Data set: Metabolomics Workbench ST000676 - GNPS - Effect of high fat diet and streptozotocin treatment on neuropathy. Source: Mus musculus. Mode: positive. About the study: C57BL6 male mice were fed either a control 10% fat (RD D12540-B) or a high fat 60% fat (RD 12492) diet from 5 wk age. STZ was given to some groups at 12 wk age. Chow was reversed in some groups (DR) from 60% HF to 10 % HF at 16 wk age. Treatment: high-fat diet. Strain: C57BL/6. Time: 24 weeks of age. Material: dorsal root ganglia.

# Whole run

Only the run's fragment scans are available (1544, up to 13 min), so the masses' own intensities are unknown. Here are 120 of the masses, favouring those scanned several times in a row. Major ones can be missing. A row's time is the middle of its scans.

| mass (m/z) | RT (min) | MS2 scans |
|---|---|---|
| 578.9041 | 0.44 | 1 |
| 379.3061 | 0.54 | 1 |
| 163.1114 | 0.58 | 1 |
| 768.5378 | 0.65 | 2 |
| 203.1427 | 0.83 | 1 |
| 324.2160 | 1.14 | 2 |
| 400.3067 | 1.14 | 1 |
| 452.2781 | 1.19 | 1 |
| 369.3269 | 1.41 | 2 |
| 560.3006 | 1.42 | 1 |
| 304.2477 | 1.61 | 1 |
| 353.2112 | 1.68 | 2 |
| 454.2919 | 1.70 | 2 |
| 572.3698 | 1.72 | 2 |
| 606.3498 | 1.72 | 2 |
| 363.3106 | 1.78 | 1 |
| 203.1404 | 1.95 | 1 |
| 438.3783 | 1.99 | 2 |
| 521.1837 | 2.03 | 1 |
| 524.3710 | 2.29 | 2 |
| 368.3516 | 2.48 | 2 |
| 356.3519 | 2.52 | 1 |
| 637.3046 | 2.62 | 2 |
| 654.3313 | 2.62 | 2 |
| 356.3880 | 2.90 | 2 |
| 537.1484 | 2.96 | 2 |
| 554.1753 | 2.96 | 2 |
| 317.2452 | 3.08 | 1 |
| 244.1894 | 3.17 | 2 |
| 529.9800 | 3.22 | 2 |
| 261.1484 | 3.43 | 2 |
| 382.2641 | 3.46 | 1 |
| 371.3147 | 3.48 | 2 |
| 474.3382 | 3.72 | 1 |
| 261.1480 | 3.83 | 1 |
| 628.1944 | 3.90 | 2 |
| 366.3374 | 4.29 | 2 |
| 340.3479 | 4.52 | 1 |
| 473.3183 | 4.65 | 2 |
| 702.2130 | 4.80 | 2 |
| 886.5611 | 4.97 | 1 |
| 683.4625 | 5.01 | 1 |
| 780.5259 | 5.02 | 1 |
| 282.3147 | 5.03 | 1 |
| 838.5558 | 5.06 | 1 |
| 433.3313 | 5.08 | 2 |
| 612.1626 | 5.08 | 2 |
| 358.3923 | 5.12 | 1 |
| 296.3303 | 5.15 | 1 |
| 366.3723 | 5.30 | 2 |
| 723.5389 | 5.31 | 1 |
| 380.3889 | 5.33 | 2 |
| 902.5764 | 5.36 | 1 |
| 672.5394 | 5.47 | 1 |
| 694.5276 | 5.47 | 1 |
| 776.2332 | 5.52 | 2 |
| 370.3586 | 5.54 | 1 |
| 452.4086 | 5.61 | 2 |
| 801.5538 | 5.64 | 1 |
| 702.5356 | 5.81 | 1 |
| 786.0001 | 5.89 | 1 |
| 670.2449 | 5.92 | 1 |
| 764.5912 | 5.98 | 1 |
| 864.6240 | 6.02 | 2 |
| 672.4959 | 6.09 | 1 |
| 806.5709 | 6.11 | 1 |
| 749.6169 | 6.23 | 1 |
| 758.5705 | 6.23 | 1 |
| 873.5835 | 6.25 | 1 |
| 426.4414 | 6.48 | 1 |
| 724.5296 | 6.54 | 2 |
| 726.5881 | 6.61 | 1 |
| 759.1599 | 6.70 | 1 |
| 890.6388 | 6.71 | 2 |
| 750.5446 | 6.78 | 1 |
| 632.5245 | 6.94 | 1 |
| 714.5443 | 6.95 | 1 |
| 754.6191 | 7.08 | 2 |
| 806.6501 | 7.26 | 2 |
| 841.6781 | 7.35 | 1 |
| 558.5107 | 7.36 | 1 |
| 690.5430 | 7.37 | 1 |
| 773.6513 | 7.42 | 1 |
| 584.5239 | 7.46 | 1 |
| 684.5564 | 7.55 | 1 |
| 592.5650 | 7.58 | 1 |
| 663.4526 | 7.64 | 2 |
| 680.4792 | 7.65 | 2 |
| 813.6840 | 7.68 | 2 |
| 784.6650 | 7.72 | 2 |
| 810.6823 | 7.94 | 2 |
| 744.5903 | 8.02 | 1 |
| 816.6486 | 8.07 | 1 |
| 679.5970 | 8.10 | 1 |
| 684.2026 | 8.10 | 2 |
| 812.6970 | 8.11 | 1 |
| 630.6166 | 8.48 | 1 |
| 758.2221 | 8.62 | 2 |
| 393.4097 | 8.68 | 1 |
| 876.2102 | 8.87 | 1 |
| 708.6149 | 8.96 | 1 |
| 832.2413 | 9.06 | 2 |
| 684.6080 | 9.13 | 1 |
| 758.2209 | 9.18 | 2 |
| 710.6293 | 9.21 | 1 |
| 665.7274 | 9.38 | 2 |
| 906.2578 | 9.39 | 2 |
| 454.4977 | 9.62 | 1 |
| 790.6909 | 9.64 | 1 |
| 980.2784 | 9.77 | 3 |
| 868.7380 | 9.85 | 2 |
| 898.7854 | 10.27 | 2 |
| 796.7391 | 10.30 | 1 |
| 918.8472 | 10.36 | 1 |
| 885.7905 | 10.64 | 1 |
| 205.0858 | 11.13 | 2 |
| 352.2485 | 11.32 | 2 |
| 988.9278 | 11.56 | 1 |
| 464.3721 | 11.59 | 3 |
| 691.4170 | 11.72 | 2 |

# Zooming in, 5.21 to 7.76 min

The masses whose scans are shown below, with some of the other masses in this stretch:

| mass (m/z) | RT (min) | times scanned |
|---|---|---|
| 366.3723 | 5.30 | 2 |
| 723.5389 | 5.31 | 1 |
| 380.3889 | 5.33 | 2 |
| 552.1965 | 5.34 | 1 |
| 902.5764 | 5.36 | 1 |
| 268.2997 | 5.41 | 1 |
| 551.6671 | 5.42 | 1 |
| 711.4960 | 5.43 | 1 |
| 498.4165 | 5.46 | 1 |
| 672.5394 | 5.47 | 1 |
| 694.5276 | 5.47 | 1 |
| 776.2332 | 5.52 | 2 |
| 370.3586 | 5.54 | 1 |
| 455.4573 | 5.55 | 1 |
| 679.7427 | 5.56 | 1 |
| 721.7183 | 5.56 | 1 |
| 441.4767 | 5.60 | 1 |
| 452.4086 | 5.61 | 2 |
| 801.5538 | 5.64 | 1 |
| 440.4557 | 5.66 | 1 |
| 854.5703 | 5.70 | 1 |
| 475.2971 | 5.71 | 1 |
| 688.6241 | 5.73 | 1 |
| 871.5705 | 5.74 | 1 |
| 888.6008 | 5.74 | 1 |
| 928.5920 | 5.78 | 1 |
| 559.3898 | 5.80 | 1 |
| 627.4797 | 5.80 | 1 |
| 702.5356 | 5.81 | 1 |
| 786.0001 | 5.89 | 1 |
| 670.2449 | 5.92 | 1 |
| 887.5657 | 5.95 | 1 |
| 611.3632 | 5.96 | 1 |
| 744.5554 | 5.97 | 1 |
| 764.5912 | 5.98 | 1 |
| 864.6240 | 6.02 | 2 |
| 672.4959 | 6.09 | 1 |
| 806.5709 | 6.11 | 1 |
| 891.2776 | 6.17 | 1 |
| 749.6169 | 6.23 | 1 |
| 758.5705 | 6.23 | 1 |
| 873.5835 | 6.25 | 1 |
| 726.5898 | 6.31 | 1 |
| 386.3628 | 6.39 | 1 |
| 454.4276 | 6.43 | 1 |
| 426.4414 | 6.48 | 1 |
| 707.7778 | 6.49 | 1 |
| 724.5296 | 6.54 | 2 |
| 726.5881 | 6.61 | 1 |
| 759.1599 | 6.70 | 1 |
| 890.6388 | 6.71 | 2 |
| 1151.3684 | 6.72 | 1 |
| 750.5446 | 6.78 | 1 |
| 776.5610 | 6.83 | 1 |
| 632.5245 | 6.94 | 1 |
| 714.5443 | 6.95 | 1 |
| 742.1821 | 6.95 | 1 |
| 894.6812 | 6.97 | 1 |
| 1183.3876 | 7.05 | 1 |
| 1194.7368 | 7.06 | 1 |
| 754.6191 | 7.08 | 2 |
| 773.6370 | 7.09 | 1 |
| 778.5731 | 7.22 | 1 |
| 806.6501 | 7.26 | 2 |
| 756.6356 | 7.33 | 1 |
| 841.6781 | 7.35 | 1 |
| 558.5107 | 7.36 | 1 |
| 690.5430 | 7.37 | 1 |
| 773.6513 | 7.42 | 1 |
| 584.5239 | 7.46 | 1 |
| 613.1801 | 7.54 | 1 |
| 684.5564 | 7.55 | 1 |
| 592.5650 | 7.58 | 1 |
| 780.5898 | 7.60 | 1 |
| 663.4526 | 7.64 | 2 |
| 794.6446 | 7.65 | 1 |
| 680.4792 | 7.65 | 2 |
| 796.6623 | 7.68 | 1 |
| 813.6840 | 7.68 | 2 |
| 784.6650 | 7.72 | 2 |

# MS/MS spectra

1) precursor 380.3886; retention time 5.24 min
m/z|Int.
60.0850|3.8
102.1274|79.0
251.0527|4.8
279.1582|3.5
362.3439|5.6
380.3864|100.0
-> Ranked ion formulas (unconfirmed): C25H50NO+, score 0.35. Low-mass fragments fit 102.1274 C6H16N+.

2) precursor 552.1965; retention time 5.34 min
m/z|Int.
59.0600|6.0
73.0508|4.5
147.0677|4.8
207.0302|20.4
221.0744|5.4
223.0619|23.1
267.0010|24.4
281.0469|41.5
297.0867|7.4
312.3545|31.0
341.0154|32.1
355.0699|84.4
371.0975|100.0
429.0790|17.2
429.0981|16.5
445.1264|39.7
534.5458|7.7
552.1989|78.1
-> Reads as siloxane background ion.

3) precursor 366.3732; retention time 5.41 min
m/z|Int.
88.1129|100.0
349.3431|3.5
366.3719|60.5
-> [M+H]+ of C24H47NO; a weak lead is N-pentylnonadec-9-enamide, CCCCCCCCCC=CCCCCCCCC(=O)NCCCCC or something close to it.
Chance of each structure for C24H47NO [M+H]+:
- N-pentylnonadec-9-enamide, CCCCCCCCCC=CCCCCCCCC(=O)NCCCCC: 0.16
- none of these: 0.84
Fragment ions:
- 88.1129 C5H14N+
- 366.3719 precursor

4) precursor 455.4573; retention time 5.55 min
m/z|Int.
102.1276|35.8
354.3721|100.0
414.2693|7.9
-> Ranked ion formulas (unconfirmed): C28H59N2O2+, score 0.46. Low-mass fragments fit 102.1276 C6H16N+.

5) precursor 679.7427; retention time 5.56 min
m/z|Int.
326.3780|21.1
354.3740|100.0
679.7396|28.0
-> Ranked ion formulas (unconfirmed): C45H95N2O+, score 0.56. If right, neutral C45H94N2O, [M+H]+. Under C45H95N2O+: fragment formulas: 354.3740 C23H48NO+, 326.3780 C22H48N+.

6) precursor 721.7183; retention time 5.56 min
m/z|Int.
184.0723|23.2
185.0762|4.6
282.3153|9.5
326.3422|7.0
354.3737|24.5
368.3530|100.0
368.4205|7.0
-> Ranked ion formulas (unconfirmed): C46H93N2O3+, score 0.25.

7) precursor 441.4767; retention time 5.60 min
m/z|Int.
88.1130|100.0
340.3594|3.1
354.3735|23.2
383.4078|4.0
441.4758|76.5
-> Ranked ion formulas (unconfirmed): C28H61N2O+, score 0.58. If right, neutral C28H60N2O, [M+H]+. Under C28H61N2O+: fragments: 354.3735 C23H48NO+, 88.1130 C5H14N+.

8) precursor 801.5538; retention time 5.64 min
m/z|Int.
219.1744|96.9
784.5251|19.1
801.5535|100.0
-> Tentatively Irganox 3114, CC(C)(C)c1cc(Cn2c(=O)n(Cc3cc(C(C)(C)C)c(O)c(C(C)(C)C)c3)c(=O)n(Cc3cc(C(C)(C)C)c(O)c(C(C)(C)C)c3)c2=O)cc(C(C)(C)C)c1O (C48H69N3O6, [M+NH4]+). Class: Benzene and substituted derivatives.
Chance of each structure for C48H69N3O6 [M+NH4]+:
- Irganox 3114, CC(C)(C)c1cc(Cn2c(=O)n(Cc3cc(C(C)(C)C)c(O)c(C(C)(C)C)c3)c(=O)n(Cc3cc(C(C)(C)C)c(O)c(C(C)(C)C)c3)c2=O)cc(C(C)(C)C)c1O: 0.65
- none of these: 0.35
Fragment ions:
- 219.1744 C15H23O+
- 784.5251 C48H70N3O6+ (loss of NH3)
- 801.5535 precursor

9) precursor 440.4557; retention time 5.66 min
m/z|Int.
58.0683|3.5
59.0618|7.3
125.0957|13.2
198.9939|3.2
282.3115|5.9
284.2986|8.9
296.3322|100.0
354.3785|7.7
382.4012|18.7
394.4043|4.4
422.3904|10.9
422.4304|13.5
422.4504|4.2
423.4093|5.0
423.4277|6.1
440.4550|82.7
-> Ranked ion formulas (unconfirmed): C27H58N3O+, score 0.42.

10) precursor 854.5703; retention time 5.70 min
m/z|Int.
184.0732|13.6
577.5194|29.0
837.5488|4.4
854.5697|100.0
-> Ion formula probably C43H85NO13P+.
Fragment ions:
- 184.0732 C5H15NO4P+
- 577.5194 C37H69O4+
- 837.5488 C43H82O13P+ (loss of NH3)
- 854.5697 precursor

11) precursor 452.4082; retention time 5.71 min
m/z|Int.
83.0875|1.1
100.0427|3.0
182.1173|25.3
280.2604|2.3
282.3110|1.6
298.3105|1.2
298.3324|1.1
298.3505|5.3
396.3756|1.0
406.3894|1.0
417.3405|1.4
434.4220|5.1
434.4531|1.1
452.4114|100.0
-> Ion C28H54NO3+, likely [M+H]+ of C28H53NO3; structure open. This scan alone may not settle the call.
Chance of each structure for C28H53NO3 [M+H]+:
- CCCCCCCCCCCCCCCCCCOC(=O)CCC(=O)NC1CCCCC1 (in silico): 0.15
- none of these: 0.85
Fragment ions:
- 182.1173 C10H16NO2+
- 298.3105 C19H40NO+
- 452.4114 precursor

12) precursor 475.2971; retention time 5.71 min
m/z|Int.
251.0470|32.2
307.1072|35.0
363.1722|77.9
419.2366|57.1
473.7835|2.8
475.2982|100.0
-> Tentatively bis(2,4-ditert-butylphenyl) hydrogen phosphate, CC(C)(C)c1ccc(OP(=O)(O)Oc2ccc(C(C)(C)C)cc2C(C)(C)C)c(C(C)(C)C)c1 (C28H43O4P, [M+H]+). Class: Organic phosphoric acids and derivatives.
Chance of each structure for C28H43O4P [M+H]+:
- bis(2,4-ditert-butylphenyl) hydrogen phosphate, CC(C)(C)c1ccc(OP(=O)(O)Oc2ccc(C(C)(C)C)cc2C(C)(C)C)c(C(C)(C)C)c1: 0.59
- none of these: 0.41
Fragment ions:
- 251.0470 C12H12O4P+
- 307.1072 C16H20O4P+
- 363.1722 C20H28O4P+
- 419.2366 C24H36O4P+ (loss of C4H8)
- 475.2982 precursor

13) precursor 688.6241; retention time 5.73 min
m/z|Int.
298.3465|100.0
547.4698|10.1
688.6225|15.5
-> Ion formula probably C44H82NO4+.
Fragment ions:
- 298.3465 C20H44N+
- 547.4698 C35H63O4+
- 688.6225 precursor

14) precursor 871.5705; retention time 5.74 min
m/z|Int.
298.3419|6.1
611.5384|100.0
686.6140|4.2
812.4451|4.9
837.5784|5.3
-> Likely the lipid PI O-38:5 (C47H83O12P, [M+H]+). This scan alone may not settle the call.
Fragment ions:
- 611.5384 C41H71O3+

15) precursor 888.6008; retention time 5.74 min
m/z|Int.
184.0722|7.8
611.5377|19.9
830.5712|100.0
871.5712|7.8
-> Comes out with scan 14, and together they fit one molecule, C47H83O12P, as [M+H]+ there and [M+NH4]+ here. The ion is then C47H87NO12P+.
Fragment ions:
- 184.0722 C5H15NO4P+
- 611.5377 C41H71O3+
- 830.5712 C45H83O11P+•
- 871.5712 C47H84O12P+ (loss of NH3)

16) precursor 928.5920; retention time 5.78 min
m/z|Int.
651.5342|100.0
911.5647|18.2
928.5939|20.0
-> A weak lead: PI 40:6, C49H83O13P, [M+NH4]+.
Fragment ions:
- 911.5647 C49H84O13P+ (loss of NH3)
- 928.5939 precursor

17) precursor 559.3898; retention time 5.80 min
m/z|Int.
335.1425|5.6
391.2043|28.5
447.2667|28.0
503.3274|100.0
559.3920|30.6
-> Ion C34H56O4P+, likely [M+H]+ of C34H55O4P; structure open.
Fragment ions:
- 335.1425 C18H24O4P+
- 391.2043 C22H32O4P+
- 447.2667 C26H40O4P+
- 503.3274 C30H48O4P+ (loss of C4H8)
- 559.3920 precursor

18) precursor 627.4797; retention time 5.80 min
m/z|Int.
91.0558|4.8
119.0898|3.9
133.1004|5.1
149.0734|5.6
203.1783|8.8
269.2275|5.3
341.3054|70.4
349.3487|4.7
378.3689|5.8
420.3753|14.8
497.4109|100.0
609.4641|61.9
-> Ion formula probably C35H67N2O5S+.
Chance of each structure for C35H66N2O5S [M+H]+:
- CCCCCCCCC=CCCCCCCCCCCCCCC(=O)SCCNC(=O)CCNC(=O)C(O)C(C)(C)CO (in silico): 0.18
- none of these: 0.82
Fragment ions:
- 133.1004 C10H13+
- 149.0734 C5H13N2OS+
- 203.1783 C15H23+
- 269.2275 C20H29+
- 341.3054 C21H41O3+
- 349.3487 C24H45O+
- 609.4641 C35H65N2O4S+ (loss of H2O)

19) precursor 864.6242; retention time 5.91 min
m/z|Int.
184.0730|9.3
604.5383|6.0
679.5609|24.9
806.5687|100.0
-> Ion formula probably C46H88NO13+. The selected precursor is its M+2 isotope peak.

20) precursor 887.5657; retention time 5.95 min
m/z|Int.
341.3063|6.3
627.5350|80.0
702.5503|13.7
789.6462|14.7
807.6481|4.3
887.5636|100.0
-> A weak lead: PI 38:4, C47H83O13P, [M+H]+.
Fragment ions:
- 341.3063 C21H41O3+
- 627.5350 C41H71O4+
- 887.5636 precursor

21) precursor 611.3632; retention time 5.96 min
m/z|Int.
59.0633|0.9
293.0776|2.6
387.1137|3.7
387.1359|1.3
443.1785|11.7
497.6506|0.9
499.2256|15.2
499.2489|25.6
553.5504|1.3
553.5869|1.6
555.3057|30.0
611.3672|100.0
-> Ion formula probably C28H52N4NaO9+. This scan alone may not settle the call.

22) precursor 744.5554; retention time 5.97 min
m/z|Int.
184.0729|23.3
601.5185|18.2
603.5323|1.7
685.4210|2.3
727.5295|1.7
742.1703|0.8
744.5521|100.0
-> Ion formula probably C41H79NO8P+.
Fragment ions:
- 184.0729 C5H15NO4P+
- 601.5185 C39H69O4+
- 603.5323 C39H71O4+
- 727.5295 C41H76O8P+ (loss of NH3)
- 744.5521 precursor

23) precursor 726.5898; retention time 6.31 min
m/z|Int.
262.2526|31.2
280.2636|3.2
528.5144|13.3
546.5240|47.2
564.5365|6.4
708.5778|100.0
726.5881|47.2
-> A weak lead: HexCer 36:2;O2, C42H79NO8, [M+H]+.
Fragment ions:
- 262.2526 C18H32N+
- 528.5144 C36H66NO+
- 546.5240 C36H68NO2+
- 564.5365 C36H70NO3+
- 708.5778 C42H78NO7+ (loss of H2O)
- 726.5881 precursor

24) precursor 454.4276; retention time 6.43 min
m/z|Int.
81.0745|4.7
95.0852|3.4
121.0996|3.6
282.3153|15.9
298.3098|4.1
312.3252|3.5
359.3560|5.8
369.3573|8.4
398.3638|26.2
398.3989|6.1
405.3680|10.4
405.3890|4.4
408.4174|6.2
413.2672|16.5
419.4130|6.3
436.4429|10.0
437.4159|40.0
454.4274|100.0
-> Precursor loses C4H8 to 398.3638. Low-mass fragments fit 95.0852 C7H11+.

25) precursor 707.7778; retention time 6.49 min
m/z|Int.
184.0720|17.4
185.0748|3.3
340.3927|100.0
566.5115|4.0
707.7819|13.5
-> Ranked ion formulas (unconfirmed): C47H99N2O+, score 0.13.

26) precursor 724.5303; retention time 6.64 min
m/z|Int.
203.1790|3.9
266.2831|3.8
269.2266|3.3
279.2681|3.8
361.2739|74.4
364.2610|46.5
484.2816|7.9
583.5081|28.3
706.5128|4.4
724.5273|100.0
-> A weak lead: PE O-36:5, C41H74NO7P, [M+H]+.
Fragment ions:
- 203.1790 C15H23+
- 266.2831 C18H36N+
- 269.2266 C20H29+
- 279.2681 C19H35O+
- 361.2739 C23H37O3+
- 484.2816 C25H43NO6P+
- 583.5081 C39H67O3+
- 706.5128 C41H73NO6P+ (loss of H2O)
- 724.5273 precursor

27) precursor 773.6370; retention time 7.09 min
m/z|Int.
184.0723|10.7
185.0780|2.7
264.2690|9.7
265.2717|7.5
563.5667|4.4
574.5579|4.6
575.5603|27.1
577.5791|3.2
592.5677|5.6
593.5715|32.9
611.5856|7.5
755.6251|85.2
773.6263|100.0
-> Precursor loses H2O to 755.6251, C6H12O6 to 593.5715.

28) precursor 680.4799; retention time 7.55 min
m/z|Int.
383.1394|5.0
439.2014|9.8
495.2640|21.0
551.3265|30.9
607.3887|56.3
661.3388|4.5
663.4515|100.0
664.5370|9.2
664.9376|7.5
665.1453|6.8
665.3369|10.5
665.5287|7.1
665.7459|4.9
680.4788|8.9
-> Tentatively Tris(2,4-di-tert-butylphenyl)phosphate, CC(C)(C)c1ccc(OP(=O)(Oc2ccc(C(C)(C)C)cc2C(C)(C)C)Oc2ccc(C(C)(C)C)cc2C(C)(C)C)c(C(C)(C)C)c1 (C42H63O4P, [M+NH4]+). Class: Organic phosphoric acids and derivatives.
Chance of each structure for C42H63O4P [M+NH4]+:
- Tris(2,4-di-tert-butylphenyl)phosphate, CC(C)(C)c1ccc(OP(=O)(Oc2ccc(C(C)(C)C)cc2C(C)(C)C)Oc2ccc(C(C)(C)C)cc2C(C)(C)C)c(C(C)(C)C)c1: 0.60
- tris(3,5-ditert-butylphenyl) phosphate, CC(C)(C)c1cc(OP(=O)(Oc2cc(C(C)(C)C)cc(C(C)(C)C)c2)Oc2cc(C(C)(C)C)cc(C(C)(C)C)c2)cc(C(C)(C)C)c1: 0.04
- none of these: 0.36
Fragment ions:
- 383.1394 C22H24O4P+
- 439.2014 C26H32O4P+
- 495.2640 C30H40O4P+
- 551.3265 C34H48O4P+
- 607.3887 C38H56O4P+ (loss of C4H11N)
- 663.4515 C42H64O4P+ (loss of NH3)
- 680.4788 precursor

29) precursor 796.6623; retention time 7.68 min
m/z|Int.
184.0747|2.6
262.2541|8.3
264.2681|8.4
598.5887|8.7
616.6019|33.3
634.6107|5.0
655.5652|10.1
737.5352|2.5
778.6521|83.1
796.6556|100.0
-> Precursor loses H2O to 778.6521, C6H12O6 to 616.6019.

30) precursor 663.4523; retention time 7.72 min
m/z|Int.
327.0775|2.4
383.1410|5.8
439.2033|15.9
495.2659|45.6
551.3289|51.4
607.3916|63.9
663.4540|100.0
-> Elutes with scan 28, and together they fit one molecule, C42H63O4P, as [M+NH4]+ there and [M+H]+ here. [M+H]+ of Tris(2,4-di-tert-butylphenyl)phosphate (C42H63O4P); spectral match. CC(C)(C)c1ccc(OP(=O)(Oc2ccc(C(C)(C)C)cc2C(C)(C)C)Oc2ccc(C(C)(C)C)cc2C(C)(C)C)c(C(C)(C)C)c1.
Fragment ions:
- 383.1410 C22H24O4P+
- 439.2033 C26H32O4P+
- 495.2659 C30H40O4P+
- 551.3289 C34H48O4P+
- 607.3916 C38H56O4P+ (loss of C4H8)
- 663.4540 precursor

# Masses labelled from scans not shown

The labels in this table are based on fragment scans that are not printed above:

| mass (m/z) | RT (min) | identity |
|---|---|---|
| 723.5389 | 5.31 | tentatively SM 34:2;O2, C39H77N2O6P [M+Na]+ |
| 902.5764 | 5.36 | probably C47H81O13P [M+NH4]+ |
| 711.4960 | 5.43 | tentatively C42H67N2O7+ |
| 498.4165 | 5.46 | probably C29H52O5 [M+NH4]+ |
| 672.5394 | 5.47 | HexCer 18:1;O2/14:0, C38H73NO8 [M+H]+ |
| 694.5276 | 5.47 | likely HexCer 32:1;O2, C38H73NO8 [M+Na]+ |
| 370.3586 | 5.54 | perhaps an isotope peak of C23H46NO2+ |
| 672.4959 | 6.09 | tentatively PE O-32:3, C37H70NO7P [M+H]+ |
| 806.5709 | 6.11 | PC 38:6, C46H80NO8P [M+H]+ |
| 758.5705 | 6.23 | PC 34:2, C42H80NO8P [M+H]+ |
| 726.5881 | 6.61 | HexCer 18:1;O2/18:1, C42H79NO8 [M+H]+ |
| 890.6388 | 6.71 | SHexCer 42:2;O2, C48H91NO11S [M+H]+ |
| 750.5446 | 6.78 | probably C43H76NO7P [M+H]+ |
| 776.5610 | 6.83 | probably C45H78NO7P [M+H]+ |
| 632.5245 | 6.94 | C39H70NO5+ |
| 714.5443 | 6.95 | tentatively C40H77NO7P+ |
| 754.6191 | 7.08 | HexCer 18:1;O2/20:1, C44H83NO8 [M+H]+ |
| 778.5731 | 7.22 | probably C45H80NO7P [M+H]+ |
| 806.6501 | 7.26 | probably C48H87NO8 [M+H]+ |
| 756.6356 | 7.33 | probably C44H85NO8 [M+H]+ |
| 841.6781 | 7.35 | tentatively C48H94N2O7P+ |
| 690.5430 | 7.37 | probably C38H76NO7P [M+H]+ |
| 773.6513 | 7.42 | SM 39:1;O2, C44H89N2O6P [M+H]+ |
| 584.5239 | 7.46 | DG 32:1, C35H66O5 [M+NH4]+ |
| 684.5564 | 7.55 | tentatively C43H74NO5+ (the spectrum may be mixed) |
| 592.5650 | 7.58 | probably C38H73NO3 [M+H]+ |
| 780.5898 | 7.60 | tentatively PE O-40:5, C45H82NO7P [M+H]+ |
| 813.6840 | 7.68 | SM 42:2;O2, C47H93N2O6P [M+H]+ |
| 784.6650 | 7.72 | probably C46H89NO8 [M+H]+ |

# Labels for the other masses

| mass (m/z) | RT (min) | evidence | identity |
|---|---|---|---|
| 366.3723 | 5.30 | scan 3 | tentatively N-pentylnonadec-9-enamide or an isomer, C24H47NO [M+H]+ |
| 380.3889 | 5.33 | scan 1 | no label |
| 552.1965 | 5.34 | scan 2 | probably a siloxane background ion |
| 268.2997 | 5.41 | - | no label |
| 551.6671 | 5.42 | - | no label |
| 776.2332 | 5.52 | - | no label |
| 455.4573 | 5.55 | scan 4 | no label |
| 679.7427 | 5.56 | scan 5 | no label |
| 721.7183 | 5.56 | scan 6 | no label |
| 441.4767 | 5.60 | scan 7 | no label |
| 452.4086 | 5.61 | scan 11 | probably C28H53NO3 [M+H]+ |
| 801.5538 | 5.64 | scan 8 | tentatively Irganox 3114, C48H69N3O6 [M+NH4]+, usually a lab contaminant |
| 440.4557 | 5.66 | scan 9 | no label |
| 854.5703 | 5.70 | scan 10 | tentatively C43H85NO13P+ |
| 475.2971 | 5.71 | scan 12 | tentatively bis(2,4-ditert-butylphenyl) hydrogen phosphate, C28H43O4P [M+H]+, usually a lab contaminant |
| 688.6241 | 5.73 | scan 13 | tentatively C44H82NO4+ |
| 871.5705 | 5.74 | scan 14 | likely PI O-38:5, C47H83O12P [M+H]+ |
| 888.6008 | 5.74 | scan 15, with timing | probably [M+NH4]+ of the molecule that gives 871.5705 (likely PI O-38:5) |
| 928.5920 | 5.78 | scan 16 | tentatively PI 40:6, C49H83O13P [M+NH4]+ |
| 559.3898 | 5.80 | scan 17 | probably C34H55O4P [M+H]+ |
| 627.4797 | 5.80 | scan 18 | tentatively C35H67N2O5S+ |
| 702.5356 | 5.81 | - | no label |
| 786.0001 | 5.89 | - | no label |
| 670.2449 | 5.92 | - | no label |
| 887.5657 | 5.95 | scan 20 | tentatively PI 38:4, C47H83O13P [M+H]+ |
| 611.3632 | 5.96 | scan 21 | tentatively C28H52N4NaO9+ |
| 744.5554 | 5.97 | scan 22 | tentatively C41H79NO8P+ |
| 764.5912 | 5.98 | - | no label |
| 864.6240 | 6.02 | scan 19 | perhaps an isotope peak of C46H88NO13+ |
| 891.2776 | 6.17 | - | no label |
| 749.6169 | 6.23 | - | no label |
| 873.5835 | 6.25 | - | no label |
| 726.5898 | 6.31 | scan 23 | tentatively HexCer 36:2;O2, C42H79NO8 [M+H]+ |
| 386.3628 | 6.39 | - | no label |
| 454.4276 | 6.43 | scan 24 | no label |
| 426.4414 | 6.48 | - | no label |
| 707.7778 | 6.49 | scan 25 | no label |
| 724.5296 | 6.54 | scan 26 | tentatively PE O-36:5, C41H74NO7P [M+H]+ |
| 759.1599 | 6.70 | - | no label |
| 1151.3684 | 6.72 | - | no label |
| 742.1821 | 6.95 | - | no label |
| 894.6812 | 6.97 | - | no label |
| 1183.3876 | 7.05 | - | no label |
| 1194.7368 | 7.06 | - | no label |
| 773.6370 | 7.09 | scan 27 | no label |
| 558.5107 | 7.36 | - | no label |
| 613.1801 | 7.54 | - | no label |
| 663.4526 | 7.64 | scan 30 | putatively Tris(2,4-di-tert-butylphenyl)phosphate, C42H63O4P [M+H]+, usually a lab contaminant |
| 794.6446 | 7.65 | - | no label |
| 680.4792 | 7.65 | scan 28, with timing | probably [M+NH4]+ of the molecule that gives 663.4526 (putatively Tris(2,4-di-tert-butylphenyl)phosphate), usually a lab contaminant |
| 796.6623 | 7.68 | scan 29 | no label |

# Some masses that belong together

- At 5.74 min, 2 masses probably come from one molecule, likely PI O-38:5 (C47H83O12P): 871.5705 [M+H]+ and 888.6008 [M+NH4]+.
- At 7.64 min, 2 masses probably come from one molecule, putatively Tris(2,4-di-tert-butylphenyl)phosphate (C42H63O4P), usually a lab contaminant: 663.4526 [M+H]+ and 680.4792 [M+NH4]+.